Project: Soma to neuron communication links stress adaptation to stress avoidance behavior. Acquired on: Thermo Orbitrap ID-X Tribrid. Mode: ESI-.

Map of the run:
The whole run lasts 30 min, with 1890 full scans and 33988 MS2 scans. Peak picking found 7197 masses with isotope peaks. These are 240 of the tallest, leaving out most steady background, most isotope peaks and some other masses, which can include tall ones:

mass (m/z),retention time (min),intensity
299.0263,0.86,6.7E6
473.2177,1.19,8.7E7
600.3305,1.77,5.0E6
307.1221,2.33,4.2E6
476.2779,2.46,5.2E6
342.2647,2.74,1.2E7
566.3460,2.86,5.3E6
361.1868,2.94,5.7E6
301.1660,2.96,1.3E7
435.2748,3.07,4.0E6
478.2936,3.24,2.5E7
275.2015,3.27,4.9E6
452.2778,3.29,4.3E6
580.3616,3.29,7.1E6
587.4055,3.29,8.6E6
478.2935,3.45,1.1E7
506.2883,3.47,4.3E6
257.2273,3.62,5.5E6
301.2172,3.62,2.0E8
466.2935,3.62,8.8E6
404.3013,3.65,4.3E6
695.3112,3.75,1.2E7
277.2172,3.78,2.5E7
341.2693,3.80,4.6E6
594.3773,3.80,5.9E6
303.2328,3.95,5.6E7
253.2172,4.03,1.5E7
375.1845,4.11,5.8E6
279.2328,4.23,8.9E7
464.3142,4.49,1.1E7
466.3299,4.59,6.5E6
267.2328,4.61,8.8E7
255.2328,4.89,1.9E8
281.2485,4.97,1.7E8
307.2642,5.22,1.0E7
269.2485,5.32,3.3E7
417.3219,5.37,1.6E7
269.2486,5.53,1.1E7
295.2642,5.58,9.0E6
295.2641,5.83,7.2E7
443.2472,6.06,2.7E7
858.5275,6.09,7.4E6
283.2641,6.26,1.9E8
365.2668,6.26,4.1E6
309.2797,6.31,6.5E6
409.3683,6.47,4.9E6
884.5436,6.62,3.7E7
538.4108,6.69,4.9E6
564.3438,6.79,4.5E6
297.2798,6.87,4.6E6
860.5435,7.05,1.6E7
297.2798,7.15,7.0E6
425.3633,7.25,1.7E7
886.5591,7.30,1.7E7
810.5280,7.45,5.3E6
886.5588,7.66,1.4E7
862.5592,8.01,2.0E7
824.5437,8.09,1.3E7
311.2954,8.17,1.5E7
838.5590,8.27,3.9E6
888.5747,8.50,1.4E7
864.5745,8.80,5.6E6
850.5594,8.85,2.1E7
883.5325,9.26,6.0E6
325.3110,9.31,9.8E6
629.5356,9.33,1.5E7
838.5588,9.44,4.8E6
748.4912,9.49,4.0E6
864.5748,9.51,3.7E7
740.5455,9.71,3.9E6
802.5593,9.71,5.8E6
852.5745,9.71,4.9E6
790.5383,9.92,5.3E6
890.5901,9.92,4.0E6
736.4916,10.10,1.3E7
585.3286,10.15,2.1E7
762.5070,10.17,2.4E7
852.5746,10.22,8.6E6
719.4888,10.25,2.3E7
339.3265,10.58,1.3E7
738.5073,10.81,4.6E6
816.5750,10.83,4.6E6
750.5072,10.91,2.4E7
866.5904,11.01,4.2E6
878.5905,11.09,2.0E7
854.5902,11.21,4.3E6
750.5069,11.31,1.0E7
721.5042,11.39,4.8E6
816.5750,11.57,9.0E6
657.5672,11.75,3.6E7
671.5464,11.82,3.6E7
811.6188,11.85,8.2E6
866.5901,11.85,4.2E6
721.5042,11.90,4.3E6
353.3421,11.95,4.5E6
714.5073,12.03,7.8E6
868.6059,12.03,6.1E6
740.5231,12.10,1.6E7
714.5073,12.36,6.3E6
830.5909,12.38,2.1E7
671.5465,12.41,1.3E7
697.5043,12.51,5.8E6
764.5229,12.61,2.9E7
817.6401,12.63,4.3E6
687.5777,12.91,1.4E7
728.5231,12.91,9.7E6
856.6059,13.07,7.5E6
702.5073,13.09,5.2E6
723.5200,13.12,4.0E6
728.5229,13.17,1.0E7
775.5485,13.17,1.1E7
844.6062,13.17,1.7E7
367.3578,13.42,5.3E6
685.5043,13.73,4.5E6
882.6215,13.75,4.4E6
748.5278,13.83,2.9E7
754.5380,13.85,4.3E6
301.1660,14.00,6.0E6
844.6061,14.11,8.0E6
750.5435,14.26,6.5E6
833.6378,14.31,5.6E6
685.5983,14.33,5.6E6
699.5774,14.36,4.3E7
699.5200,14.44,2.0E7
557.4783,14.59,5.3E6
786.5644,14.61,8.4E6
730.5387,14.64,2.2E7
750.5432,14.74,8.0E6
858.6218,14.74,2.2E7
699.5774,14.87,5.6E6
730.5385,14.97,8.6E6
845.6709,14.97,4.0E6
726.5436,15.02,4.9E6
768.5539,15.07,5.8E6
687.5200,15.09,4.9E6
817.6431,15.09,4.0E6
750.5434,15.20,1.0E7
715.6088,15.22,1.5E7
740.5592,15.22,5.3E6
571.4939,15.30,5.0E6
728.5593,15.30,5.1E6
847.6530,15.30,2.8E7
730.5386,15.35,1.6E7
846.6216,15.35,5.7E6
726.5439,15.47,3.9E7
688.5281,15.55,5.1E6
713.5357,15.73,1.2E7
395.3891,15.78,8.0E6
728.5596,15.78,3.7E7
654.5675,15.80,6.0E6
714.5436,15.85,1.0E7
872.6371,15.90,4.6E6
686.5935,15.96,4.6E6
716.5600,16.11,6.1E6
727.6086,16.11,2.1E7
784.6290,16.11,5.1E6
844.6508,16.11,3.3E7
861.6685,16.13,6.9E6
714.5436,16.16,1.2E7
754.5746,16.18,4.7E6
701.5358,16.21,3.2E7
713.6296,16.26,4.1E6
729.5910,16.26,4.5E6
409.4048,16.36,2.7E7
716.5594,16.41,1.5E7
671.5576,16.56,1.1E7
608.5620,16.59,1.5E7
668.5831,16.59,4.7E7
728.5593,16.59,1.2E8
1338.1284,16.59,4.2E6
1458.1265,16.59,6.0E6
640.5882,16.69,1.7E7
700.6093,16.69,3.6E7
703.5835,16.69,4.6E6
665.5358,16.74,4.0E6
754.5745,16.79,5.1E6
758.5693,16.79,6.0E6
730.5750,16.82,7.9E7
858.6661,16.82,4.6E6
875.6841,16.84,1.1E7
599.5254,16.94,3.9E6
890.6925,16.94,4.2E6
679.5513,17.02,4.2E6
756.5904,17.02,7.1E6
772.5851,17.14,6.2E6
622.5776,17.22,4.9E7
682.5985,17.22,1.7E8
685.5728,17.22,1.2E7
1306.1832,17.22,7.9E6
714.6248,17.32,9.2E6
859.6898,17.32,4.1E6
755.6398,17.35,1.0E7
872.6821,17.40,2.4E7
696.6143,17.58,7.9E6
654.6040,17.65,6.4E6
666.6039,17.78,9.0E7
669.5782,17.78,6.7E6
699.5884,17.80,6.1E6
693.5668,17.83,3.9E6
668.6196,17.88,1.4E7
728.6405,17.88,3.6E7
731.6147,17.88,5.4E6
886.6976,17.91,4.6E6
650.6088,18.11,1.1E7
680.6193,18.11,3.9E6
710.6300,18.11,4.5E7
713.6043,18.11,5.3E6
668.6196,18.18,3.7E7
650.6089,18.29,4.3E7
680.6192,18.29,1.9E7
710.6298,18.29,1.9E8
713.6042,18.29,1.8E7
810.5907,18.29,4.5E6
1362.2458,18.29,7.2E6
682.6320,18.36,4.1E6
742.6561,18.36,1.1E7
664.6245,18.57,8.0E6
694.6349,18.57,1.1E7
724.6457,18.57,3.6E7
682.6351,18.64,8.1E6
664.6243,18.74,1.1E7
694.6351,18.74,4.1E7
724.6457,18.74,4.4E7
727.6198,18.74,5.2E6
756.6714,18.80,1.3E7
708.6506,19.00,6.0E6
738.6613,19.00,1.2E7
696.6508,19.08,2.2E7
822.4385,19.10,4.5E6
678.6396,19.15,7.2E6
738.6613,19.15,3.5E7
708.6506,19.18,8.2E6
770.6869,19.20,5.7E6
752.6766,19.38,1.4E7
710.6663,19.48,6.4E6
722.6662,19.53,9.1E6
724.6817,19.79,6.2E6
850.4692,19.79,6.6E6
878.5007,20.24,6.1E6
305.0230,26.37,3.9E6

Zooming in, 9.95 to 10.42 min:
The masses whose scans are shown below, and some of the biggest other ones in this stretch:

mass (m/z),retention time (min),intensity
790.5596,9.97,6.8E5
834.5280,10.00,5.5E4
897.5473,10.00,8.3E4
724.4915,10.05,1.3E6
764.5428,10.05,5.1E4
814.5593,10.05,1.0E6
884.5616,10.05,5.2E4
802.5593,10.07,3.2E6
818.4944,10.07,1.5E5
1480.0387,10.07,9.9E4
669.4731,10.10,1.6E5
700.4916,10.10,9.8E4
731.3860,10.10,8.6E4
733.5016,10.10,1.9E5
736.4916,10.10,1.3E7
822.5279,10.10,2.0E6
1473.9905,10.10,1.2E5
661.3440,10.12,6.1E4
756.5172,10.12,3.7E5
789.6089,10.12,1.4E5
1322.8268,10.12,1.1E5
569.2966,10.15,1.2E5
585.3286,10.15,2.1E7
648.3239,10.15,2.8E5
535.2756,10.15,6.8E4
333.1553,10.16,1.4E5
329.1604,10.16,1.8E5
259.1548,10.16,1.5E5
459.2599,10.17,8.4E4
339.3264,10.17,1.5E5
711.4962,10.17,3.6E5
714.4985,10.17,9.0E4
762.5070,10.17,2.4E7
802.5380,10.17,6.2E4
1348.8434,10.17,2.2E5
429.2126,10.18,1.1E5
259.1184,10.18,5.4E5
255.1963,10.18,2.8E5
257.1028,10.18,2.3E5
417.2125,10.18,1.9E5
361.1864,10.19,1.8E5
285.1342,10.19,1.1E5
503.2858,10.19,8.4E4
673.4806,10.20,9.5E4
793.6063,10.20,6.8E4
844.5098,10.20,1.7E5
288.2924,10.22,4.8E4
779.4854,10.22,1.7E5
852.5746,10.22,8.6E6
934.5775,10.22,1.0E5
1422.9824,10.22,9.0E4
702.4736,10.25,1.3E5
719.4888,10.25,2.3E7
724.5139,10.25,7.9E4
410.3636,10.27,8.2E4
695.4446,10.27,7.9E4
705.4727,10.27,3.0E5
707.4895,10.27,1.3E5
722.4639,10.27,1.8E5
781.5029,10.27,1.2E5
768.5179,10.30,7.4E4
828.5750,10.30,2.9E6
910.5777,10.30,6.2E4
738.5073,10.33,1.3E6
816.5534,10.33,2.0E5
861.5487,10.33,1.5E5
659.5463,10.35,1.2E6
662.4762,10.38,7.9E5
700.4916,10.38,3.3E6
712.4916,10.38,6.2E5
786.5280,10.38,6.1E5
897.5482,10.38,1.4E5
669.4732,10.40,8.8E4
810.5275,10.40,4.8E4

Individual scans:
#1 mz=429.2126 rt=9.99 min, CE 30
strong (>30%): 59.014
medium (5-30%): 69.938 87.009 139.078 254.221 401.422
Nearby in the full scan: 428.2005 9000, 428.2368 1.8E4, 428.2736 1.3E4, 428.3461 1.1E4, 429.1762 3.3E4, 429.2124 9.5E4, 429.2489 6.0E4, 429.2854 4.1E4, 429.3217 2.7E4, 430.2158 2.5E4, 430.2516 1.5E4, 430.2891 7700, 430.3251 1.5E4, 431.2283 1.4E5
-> The ion is C21H33O9-. A better scan would help confirm this. The spectrum may be mixed.
Assigned peaks:
87.009 C3H3O3-
59.014 C2H3O2-

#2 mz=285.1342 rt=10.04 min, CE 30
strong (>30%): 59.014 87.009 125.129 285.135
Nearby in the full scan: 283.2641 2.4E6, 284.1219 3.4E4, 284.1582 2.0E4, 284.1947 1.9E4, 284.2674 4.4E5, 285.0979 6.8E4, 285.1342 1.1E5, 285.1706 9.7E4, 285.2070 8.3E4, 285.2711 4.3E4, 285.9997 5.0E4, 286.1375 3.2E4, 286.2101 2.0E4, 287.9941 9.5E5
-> Ion formula probably C14H21O6-. A better scan would help confirm this. The spectrum may be mixed.
Assigned peaks:
285.135 C14H21O6- precursor
87.009 C3H3O3-
59.014 C2H3O2-

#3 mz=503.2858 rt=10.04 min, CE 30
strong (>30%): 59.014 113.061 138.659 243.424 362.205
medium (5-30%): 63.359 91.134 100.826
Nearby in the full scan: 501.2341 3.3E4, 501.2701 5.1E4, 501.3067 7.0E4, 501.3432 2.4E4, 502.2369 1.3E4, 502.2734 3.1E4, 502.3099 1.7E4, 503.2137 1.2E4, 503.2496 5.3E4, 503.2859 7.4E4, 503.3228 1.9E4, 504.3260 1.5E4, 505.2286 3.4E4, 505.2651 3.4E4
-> Ion formula probably C25H43O10-. This ion alone may not settle the call. Some main peaks are unassigned, so the spectrum may be mixed. The spectrum may be mixed.

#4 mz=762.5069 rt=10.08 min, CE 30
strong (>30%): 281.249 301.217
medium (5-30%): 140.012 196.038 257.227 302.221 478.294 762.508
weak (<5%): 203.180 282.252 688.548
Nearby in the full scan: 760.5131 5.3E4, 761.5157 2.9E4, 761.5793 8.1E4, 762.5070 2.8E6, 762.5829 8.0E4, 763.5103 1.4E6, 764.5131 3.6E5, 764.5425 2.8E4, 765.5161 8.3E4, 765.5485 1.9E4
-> Fragments are those of a phosphatidylethanolamine. Mass fits PE 18:1_20:5, C43H74NO8P, as [M-H]-.
Assigned peaks:
762.508 C43H73NO8P- precursor
478.294 C23H45NO7P-
301.217 C20H29O2-
281.249 C18H33O2-
257.227 C19H29-
203.180 C15H23-
196.038 C5H11NO5P-
140.012 C2H7NO4P-

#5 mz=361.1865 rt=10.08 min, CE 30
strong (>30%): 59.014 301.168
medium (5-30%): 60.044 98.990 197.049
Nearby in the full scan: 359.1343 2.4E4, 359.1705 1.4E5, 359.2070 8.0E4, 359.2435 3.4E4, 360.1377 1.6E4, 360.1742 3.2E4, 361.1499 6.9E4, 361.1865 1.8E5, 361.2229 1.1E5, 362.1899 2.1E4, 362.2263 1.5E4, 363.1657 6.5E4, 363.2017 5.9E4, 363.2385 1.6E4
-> The ion is C17H29O8-.
Assigned peaks:
59.014 C2H3O2-

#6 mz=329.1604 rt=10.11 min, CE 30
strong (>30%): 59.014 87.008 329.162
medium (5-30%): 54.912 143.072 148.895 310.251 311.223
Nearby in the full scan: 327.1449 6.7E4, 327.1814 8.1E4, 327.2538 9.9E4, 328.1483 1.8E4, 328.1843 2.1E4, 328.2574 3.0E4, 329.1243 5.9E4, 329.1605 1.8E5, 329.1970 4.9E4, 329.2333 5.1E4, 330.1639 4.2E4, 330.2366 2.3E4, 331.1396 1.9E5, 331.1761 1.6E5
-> Ion formula probably C16H25O7-. A better scan would help confirm this.
Assigned peaks:
329.162 C16H25O7- precursor
143.072 C7H11O3-
87.008 C3H3O3-
59.014 C2H3O2-

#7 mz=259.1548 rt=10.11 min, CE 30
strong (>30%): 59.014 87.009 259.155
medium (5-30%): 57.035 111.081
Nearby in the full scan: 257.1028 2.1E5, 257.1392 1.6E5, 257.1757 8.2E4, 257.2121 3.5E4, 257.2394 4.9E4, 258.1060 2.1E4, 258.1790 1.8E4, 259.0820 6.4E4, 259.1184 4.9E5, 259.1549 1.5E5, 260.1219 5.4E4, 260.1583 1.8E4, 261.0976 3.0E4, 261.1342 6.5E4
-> The ion is C13H23O5-.
Assigned peaks:
259.155 C13H23O5- precursor
111.081 C7H11O-
87.009 C3H3O3-
59.014 C2H3O2-
57.035 C3H5O-

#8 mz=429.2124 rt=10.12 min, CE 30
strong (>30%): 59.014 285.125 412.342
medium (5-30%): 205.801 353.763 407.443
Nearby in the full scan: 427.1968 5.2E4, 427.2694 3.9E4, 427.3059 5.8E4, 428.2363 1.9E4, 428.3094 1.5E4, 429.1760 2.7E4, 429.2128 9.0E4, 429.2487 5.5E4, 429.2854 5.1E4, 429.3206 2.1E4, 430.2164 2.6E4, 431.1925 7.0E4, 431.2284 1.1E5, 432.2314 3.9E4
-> The ion is C21H33O9-. A better scan would help confirm this. Some main peaks are unassigned, so the spectrum may be mixed. The spectrum may be mixed.

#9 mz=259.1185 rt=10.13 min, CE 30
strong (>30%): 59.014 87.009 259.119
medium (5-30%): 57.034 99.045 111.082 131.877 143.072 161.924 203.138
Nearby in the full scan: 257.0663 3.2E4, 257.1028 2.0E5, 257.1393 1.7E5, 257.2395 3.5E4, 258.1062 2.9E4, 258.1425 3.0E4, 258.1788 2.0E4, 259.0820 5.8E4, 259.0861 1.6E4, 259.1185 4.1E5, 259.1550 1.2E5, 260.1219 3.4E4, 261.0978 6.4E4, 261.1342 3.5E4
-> The ion is C12H19O6-.
Assigned peaks:
259.119 C12H19O6- precursor
143.072 C7H11O3-
111.082 C7H11O-
99.045 C5H7O2-
87.009 C3H3O3-
59.014 C2H3O2-
57.034 C3H5O-

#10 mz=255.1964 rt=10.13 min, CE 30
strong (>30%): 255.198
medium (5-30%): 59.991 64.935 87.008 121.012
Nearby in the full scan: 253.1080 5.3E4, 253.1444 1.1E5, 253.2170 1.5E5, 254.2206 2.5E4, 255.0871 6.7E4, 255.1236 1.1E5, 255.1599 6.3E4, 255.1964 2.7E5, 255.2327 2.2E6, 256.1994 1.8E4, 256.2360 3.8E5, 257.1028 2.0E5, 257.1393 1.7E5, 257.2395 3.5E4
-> Ion formula probably C15H27O3-. The spectrum may be mixed.

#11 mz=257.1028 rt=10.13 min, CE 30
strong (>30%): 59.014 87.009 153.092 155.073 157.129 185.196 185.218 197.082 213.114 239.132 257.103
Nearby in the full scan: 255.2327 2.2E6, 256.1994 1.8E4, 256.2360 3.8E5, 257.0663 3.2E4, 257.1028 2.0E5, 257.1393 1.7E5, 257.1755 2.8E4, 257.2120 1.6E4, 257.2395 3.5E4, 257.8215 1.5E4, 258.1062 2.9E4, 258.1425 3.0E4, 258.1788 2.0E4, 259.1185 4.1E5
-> Ion formula probably C12H17O6-. The spectrum may be mixed.
Assigned peaks:
257.103 C12H17O6- precursor
213.114 C11H17O4- (loss of CO2)
197.082 C10H13O4- (loss of C2H4O2)
153.092 C9H13O2-
87.009 C3H3O3-
59.014 C2H3O2-

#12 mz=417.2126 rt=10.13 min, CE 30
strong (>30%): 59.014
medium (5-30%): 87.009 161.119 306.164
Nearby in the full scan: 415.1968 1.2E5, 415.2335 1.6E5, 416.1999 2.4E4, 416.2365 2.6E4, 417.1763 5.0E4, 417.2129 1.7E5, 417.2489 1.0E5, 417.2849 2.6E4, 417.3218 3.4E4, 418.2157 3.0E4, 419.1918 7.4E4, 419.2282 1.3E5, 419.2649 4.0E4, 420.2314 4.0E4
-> Ion formula probably C20H33O9-. The spectrum may be mixed.
Assigned peaks:
161.119 C8H17O3-
87.009 C3H3O3-
59.014 C2H3O2-

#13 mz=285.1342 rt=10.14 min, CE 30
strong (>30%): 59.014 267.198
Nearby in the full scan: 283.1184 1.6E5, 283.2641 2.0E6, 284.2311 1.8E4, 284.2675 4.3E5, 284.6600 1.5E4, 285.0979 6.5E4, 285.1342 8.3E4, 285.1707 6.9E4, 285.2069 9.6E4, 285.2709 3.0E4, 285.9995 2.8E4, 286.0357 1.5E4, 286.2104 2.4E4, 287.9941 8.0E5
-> The ion is C14H21O6-. A better scan would help confirm this. The spectrum may be mixed.
Assigned peaks:
59.014 C2H3O2-

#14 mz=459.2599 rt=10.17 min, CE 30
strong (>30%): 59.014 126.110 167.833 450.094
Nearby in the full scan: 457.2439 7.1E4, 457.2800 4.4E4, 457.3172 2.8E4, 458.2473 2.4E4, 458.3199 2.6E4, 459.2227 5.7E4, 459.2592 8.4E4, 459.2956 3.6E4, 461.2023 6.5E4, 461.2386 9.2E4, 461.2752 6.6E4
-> Ion formula probably C23H39O9-. A better scan would help confirm this. The spectrum may be mixed.
Assigned peaks:
59.014 C2H3O2-

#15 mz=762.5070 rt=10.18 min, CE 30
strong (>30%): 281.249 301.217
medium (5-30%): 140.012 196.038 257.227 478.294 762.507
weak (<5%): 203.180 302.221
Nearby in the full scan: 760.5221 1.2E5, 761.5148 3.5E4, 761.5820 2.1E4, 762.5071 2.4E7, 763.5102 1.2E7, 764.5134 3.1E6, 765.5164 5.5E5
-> PE 18:1_20:5, C43H74NO8P, [M-H]-; phosphatidylethanolamine by its class-specific fragments.
Assigned peaks:
762.507 C43H73NO8P- precursor
478.294 C23H45NO7P-
301.217 C20H29O2-
281.249 C18H33O2-
257.227 C19H29-
203.180 C15H23-
196.038 C5H11NO5P-
140.012 C2H7NO4P-

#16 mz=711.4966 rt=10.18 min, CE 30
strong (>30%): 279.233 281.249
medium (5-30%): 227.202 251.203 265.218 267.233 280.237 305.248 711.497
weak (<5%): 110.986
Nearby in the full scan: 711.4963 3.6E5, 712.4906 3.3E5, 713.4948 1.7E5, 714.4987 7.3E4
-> Ion C40H72O8P-, likely [M-H]- of C40H73O8P; structure open. Likely class: Glycerophospholipids.
Ranked candidates for C40H73O8P [M-H]-:
10% CCCCCC=CCC=CCCCCCCCC(=O)OCC(COP(=O)(O)OC)OC(=O)CCCCCCCC=CCCCCCCCC (in silico)
4% CCCCCC=CCC=CCCCCCCCCCC(=O)OC(COC(=O)CCCCCCCC=CCCCCCC)COP(=O)(O)OC
3% CCCCCC=CCC=CCCCCCCCC(=O)OC(COC(=O)CCCCCCCC=CCCCCCCC)COP(=O)(O)OCC
83% something else
Assigned peaks:
711.497 C40H72O8P- precursor
305.248 C20H33O2-
281.249 C18H33O2-
279.233 C18H31O2-
267.233 C17H31O2-
265.218 C17H29O2-
227.202 C14H27O2-
110.986 CH4O4P-

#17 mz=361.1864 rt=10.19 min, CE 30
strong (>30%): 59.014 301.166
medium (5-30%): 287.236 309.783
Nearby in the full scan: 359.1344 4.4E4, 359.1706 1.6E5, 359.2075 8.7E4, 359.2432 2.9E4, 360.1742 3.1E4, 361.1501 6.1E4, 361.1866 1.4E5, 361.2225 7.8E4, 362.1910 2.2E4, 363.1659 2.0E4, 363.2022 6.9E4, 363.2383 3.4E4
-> The ion is C17H29O8-.
Assigned peaks:
301.166 C15H25O6- (loss of C2H4O2)
59.014 C2H3O2-

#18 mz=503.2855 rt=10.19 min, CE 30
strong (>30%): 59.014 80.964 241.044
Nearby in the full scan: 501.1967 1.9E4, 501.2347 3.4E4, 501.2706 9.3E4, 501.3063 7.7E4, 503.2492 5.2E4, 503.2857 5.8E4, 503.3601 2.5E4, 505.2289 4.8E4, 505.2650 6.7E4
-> Ion formula probably C25H43O10-. This ion alone may not settle the call. The spectrum may be mixed.
Assigned peaks:
59.014 C2H3O2-

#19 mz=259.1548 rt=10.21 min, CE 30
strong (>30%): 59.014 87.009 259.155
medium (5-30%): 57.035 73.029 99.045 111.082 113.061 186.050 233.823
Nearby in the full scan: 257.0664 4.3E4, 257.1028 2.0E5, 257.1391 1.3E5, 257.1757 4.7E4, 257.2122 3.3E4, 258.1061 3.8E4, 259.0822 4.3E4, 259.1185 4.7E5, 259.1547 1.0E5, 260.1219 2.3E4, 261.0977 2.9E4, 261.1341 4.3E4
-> The ion is C13H23O5-.
Assigned peaks:
259.155 C13H23O5- precursor
113.061 C6H9O2-
111.082 C7H11O-
99.045 C5H7O2-
87.009 C3H3O3-
73.029 C3H5O2-
59.014 C2H3O2-
57.035 C3H5O-

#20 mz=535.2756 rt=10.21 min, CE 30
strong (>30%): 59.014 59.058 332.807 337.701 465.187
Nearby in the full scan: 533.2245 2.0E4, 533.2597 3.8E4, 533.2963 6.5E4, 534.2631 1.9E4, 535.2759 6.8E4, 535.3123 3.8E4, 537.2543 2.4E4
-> Ion formula probably C25H43O12-. This ion alone may not settle the call. Some main peaks are unassigned, so the spectrum may be mixed.

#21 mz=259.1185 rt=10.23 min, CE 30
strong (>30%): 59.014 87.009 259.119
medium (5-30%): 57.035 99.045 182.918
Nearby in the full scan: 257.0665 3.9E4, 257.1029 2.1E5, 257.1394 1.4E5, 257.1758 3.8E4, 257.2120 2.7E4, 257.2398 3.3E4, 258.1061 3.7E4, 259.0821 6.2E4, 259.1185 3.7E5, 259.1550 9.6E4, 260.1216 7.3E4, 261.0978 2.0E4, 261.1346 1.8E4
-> The ion is C12H19O6-.
Assigned peaks:
259.119 C12H19O6- precursor
99.045 C5H7O2-
87.009 C3H3O3-
59.014 C2H3O2-
57.035 C3H5O-

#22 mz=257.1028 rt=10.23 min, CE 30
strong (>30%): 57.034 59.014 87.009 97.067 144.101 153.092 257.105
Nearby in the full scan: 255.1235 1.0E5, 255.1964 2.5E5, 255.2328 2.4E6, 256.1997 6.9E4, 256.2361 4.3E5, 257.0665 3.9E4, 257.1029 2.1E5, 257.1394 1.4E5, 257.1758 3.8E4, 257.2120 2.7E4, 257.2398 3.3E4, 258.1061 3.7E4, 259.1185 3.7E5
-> The ion is C12H17O6-.
Assigned peaks:
257.105 C12H17O6- precursor
153.092 C9H13O2-
97.067 C6H9O-
87.009 C3H3O3-
59.014 C2H3O2-
57.034 C3H5O-

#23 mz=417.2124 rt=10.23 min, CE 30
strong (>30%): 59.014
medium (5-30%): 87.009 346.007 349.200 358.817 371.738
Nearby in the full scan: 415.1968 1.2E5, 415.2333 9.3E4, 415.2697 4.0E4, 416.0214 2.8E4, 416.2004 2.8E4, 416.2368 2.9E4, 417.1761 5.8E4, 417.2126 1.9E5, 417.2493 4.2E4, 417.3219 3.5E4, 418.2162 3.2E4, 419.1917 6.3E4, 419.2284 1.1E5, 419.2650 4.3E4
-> The ion is C20H33O9-. A better scan would help confirm this.
Assigned peaks:
87.009 C3H3O3-
59.014 C2H3O2-

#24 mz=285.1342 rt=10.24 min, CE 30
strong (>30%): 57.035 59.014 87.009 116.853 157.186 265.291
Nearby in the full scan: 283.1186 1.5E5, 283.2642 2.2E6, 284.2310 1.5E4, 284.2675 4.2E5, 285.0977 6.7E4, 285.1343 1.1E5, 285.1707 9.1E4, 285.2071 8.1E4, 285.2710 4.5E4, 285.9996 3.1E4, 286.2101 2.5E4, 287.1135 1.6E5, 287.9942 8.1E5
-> Ion formula probably C14H21O6-. The spectrum may be mixed.
Assigned peaks:
87.009 C3H3O3-
59.014 C2H3O2-
57.035 C3H5O-

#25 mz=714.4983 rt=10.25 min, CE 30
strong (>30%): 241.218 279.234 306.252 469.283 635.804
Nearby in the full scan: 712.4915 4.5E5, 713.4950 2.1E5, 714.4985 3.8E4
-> Probably PE 34:3, C39H72NO8P, as [M-H]-. What was isolated is the M+2 isotope of that ion.

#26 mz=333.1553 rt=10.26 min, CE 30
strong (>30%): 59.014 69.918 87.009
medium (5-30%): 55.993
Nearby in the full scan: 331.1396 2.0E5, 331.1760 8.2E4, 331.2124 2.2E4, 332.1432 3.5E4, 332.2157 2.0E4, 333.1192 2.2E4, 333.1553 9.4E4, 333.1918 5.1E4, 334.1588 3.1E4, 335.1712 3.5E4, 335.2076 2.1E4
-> The ion is C15H25O8-.
Assigned peaks:
87.009 C3H3O3-
59.014 C2H3O2-

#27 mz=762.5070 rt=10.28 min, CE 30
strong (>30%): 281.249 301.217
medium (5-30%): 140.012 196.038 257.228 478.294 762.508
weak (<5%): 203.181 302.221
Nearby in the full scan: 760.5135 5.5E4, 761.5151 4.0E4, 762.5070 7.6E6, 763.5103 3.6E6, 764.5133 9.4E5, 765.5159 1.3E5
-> Level 3: PE 18:1_20:5 | C43H74NO8P | [M-H]-.
Assigned peaks:
762.508 C43H73NO8P- precursor
478.294 C23H45NO7P-
301.217 C20H29O2-
281.249 C18H33O2-
257.228 C19H29-
203.181 C15H23-
196.038 C5H11NO5P-
140.012 C2H7NO4P-

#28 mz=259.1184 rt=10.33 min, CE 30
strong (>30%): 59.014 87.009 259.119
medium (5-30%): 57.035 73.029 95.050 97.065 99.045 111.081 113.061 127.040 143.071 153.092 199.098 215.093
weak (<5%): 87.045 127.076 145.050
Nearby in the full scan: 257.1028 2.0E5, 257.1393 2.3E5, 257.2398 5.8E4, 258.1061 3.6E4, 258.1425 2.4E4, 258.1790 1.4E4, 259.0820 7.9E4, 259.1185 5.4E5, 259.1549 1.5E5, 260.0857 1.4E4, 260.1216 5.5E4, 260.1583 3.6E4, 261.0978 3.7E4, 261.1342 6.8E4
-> The ion is C12H19O6-.
Assigned peaks:
259.119 C12H19O6- precursor
215.093 C10H15O5- (loss of C2H4O)
199.098 C10H15O4- (loss of C2H4O2)
153.092 C9H13O2-
145.050 C6H9O4-
143.071 C7H11O3-
127.076 C7H11O2-
127.040 C6H7O3-
113.061 C6H9O2-
111.081 C7H11O-
99.045 C5H7O2-
97.065 C6H9O-
95.050 C6H7O-
87.045 C4H7O2-
87.009 C3H3O3-
73.029 C3H5O2-
59.014 C2H3O2-
57.035 C3H5O-

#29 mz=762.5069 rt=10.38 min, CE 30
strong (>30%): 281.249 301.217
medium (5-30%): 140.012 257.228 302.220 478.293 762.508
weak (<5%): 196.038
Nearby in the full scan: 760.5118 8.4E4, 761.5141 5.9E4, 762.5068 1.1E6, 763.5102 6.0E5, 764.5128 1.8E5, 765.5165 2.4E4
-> Level 3: PE 18:1_20:5 | C43H74NO8P | [M-H]-.
Assigned peaks:
762.508 C43H73NO8P- precursor
478.293 C23H45NO7P-
301.217 C20H29O2-
281.249 C18H33O2-
257.228 C19H29-
196.038 C5H11NO5P-
140.012 C2H7NO4P-

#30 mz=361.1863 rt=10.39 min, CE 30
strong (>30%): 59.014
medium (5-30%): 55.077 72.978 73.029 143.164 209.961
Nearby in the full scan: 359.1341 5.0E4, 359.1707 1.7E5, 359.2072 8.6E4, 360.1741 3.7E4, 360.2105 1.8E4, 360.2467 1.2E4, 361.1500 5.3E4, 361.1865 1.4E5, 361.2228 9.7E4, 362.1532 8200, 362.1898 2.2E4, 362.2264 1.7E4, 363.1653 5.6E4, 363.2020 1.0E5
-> The ion is C17H29O8-.
Assigned peaks:
73.029 C3H5O2-
59.014 C2H3O2-

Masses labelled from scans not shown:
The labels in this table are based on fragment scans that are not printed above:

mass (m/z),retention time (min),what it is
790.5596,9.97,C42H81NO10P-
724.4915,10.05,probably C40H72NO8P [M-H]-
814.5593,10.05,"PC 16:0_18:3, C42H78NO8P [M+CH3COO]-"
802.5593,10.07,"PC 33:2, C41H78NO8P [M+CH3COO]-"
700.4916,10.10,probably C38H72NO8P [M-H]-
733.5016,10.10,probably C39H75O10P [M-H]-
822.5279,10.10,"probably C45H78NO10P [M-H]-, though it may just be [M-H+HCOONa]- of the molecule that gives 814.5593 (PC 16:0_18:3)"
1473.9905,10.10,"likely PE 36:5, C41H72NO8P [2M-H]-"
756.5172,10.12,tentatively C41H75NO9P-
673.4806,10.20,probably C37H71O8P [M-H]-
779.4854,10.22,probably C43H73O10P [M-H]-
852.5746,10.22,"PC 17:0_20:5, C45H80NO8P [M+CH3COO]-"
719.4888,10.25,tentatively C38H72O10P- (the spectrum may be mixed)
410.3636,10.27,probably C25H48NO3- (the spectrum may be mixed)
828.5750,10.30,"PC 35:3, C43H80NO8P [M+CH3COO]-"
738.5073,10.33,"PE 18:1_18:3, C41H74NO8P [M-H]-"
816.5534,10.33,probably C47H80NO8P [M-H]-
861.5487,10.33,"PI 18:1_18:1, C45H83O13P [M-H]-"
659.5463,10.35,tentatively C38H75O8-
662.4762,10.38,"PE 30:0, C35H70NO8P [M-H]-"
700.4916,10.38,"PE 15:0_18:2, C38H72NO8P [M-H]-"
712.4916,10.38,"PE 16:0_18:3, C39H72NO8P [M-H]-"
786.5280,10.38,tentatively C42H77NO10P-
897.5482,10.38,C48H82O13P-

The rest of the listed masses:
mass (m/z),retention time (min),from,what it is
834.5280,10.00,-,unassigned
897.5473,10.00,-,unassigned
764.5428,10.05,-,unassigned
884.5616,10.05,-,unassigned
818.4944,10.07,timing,probably [M-H+CH3COONa]- of the molecule that gives 1473.9905 (likely PE 36:5)
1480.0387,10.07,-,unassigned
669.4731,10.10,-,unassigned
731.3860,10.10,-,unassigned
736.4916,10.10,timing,probably [M-H]- of the molecule that gives 1473.9905 (likely PE 36:5)
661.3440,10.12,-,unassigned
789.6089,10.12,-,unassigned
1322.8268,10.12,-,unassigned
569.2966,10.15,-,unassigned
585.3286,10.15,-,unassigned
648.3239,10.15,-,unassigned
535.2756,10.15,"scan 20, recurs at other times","tentatively C25H43O12- (the spectrum may be mixed) (perhaps background, or a peak's tail)"
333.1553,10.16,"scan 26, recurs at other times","C15H25O8- (perhaps background, or a peak's tail)"
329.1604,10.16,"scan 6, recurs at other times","tentatively C16H25O7- (perhaps background, or a peak's tail)"
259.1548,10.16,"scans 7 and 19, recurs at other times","C13H23O5- (perhaps background, or a peak's tail)"
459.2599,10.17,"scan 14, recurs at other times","tentatively C23H39O9- (the spectrum may be mixed) (perhaps background, or a peak's tail)"
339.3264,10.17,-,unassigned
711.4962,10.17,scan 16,probably C40H73O8P [M-H]-
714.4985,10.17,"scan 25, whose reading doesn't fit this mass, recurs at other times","unassigned (perhaps background, or a peak's tail)"
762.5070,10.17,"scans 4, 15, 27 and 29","PE 18:1_20:5, C43H74NO8P [M-H]-"
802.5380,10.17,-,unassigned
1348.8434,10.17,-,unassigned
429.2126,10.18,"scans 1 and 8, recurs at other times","probably C21H33O9- (the spectrum may be mixed) (perhaps background, or a peak's tail)"
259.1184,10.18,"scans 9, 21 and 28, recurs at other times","C12H19O6- (perhaps background, or a peak's tail)"
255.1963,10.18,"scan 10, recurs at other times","tentatively C15H27O3- (the spectrum may be mixed) (perhaps background, or a peak's tail)"
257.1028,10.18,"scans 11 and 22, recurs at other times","tentatively C12H17O6- (the spectrum may be mixed) (perhaps background, or a peak's tail)"
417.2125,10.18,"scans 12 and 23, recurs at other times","tentatively C20H33O9- (the spectrum may be mixed) (perhaps background, or a peak's tail)"
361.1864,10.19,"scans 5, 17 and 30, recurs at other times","C17H29O8- (perhaps background, or a peak's tail)"
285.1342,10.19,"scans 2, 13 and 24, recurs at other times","tentatively C14H21O6- (the spectrum may be mixed) (perhaps background, or a peak's tail)"
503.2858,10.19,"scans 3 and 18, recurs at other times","tentatively C25H43O10- (the spectrum may be mixed) (perhaps background, or a peak's tail)"
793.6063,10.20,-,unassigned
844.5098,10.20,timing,probably [M-H+CH3COONa]- of the molecule that gives 762.5070 (PE 18:1_20:5)
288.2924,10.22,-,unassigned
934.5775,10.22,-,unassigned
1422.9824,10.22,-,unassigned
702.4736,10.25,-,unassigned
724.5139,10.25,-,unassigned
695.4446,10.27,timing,probably [M+Cl]- of the molecule that gives 719.4888 (tentatively C36H69O8P)
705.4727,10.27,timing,probably [M+HCOO]- of the molecule that gives 719.4888 (tentatively C36H69O8P)
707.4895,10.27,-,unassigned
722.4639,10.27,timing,probably [M+NO3]- of the molecule that gives 719.4888 (tentatively C36H69O8P)
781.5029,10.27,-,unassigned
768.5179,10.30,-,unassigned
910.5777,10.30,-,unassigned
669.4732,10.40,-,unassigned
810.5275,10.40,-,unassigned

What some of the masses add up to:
- At 10.10 min, 3 masses probably come from one molecule, likely PE 36:5 (C41H72NO8P): 1473.9905 [2M-H]-, 736.4916 [M-H]- and 818.4944 [M-H+CH3COONa]-.
- At 10.17 min, 2 masses probably come from one molecule, PE 18:1_20:5 (C43H74NO8P): 762.5070 [M-H]- and 844.5098 [M-H+CH3COONa]-.
- At 10.25 min, 4 masses probably come from one molecule, C36H69O8P: 719.4888 [M+CH3COO]-, 705.4727 [M+HCOO]-, 695.4446 [M+Cl]- and 722.4639 [M+NO3]-.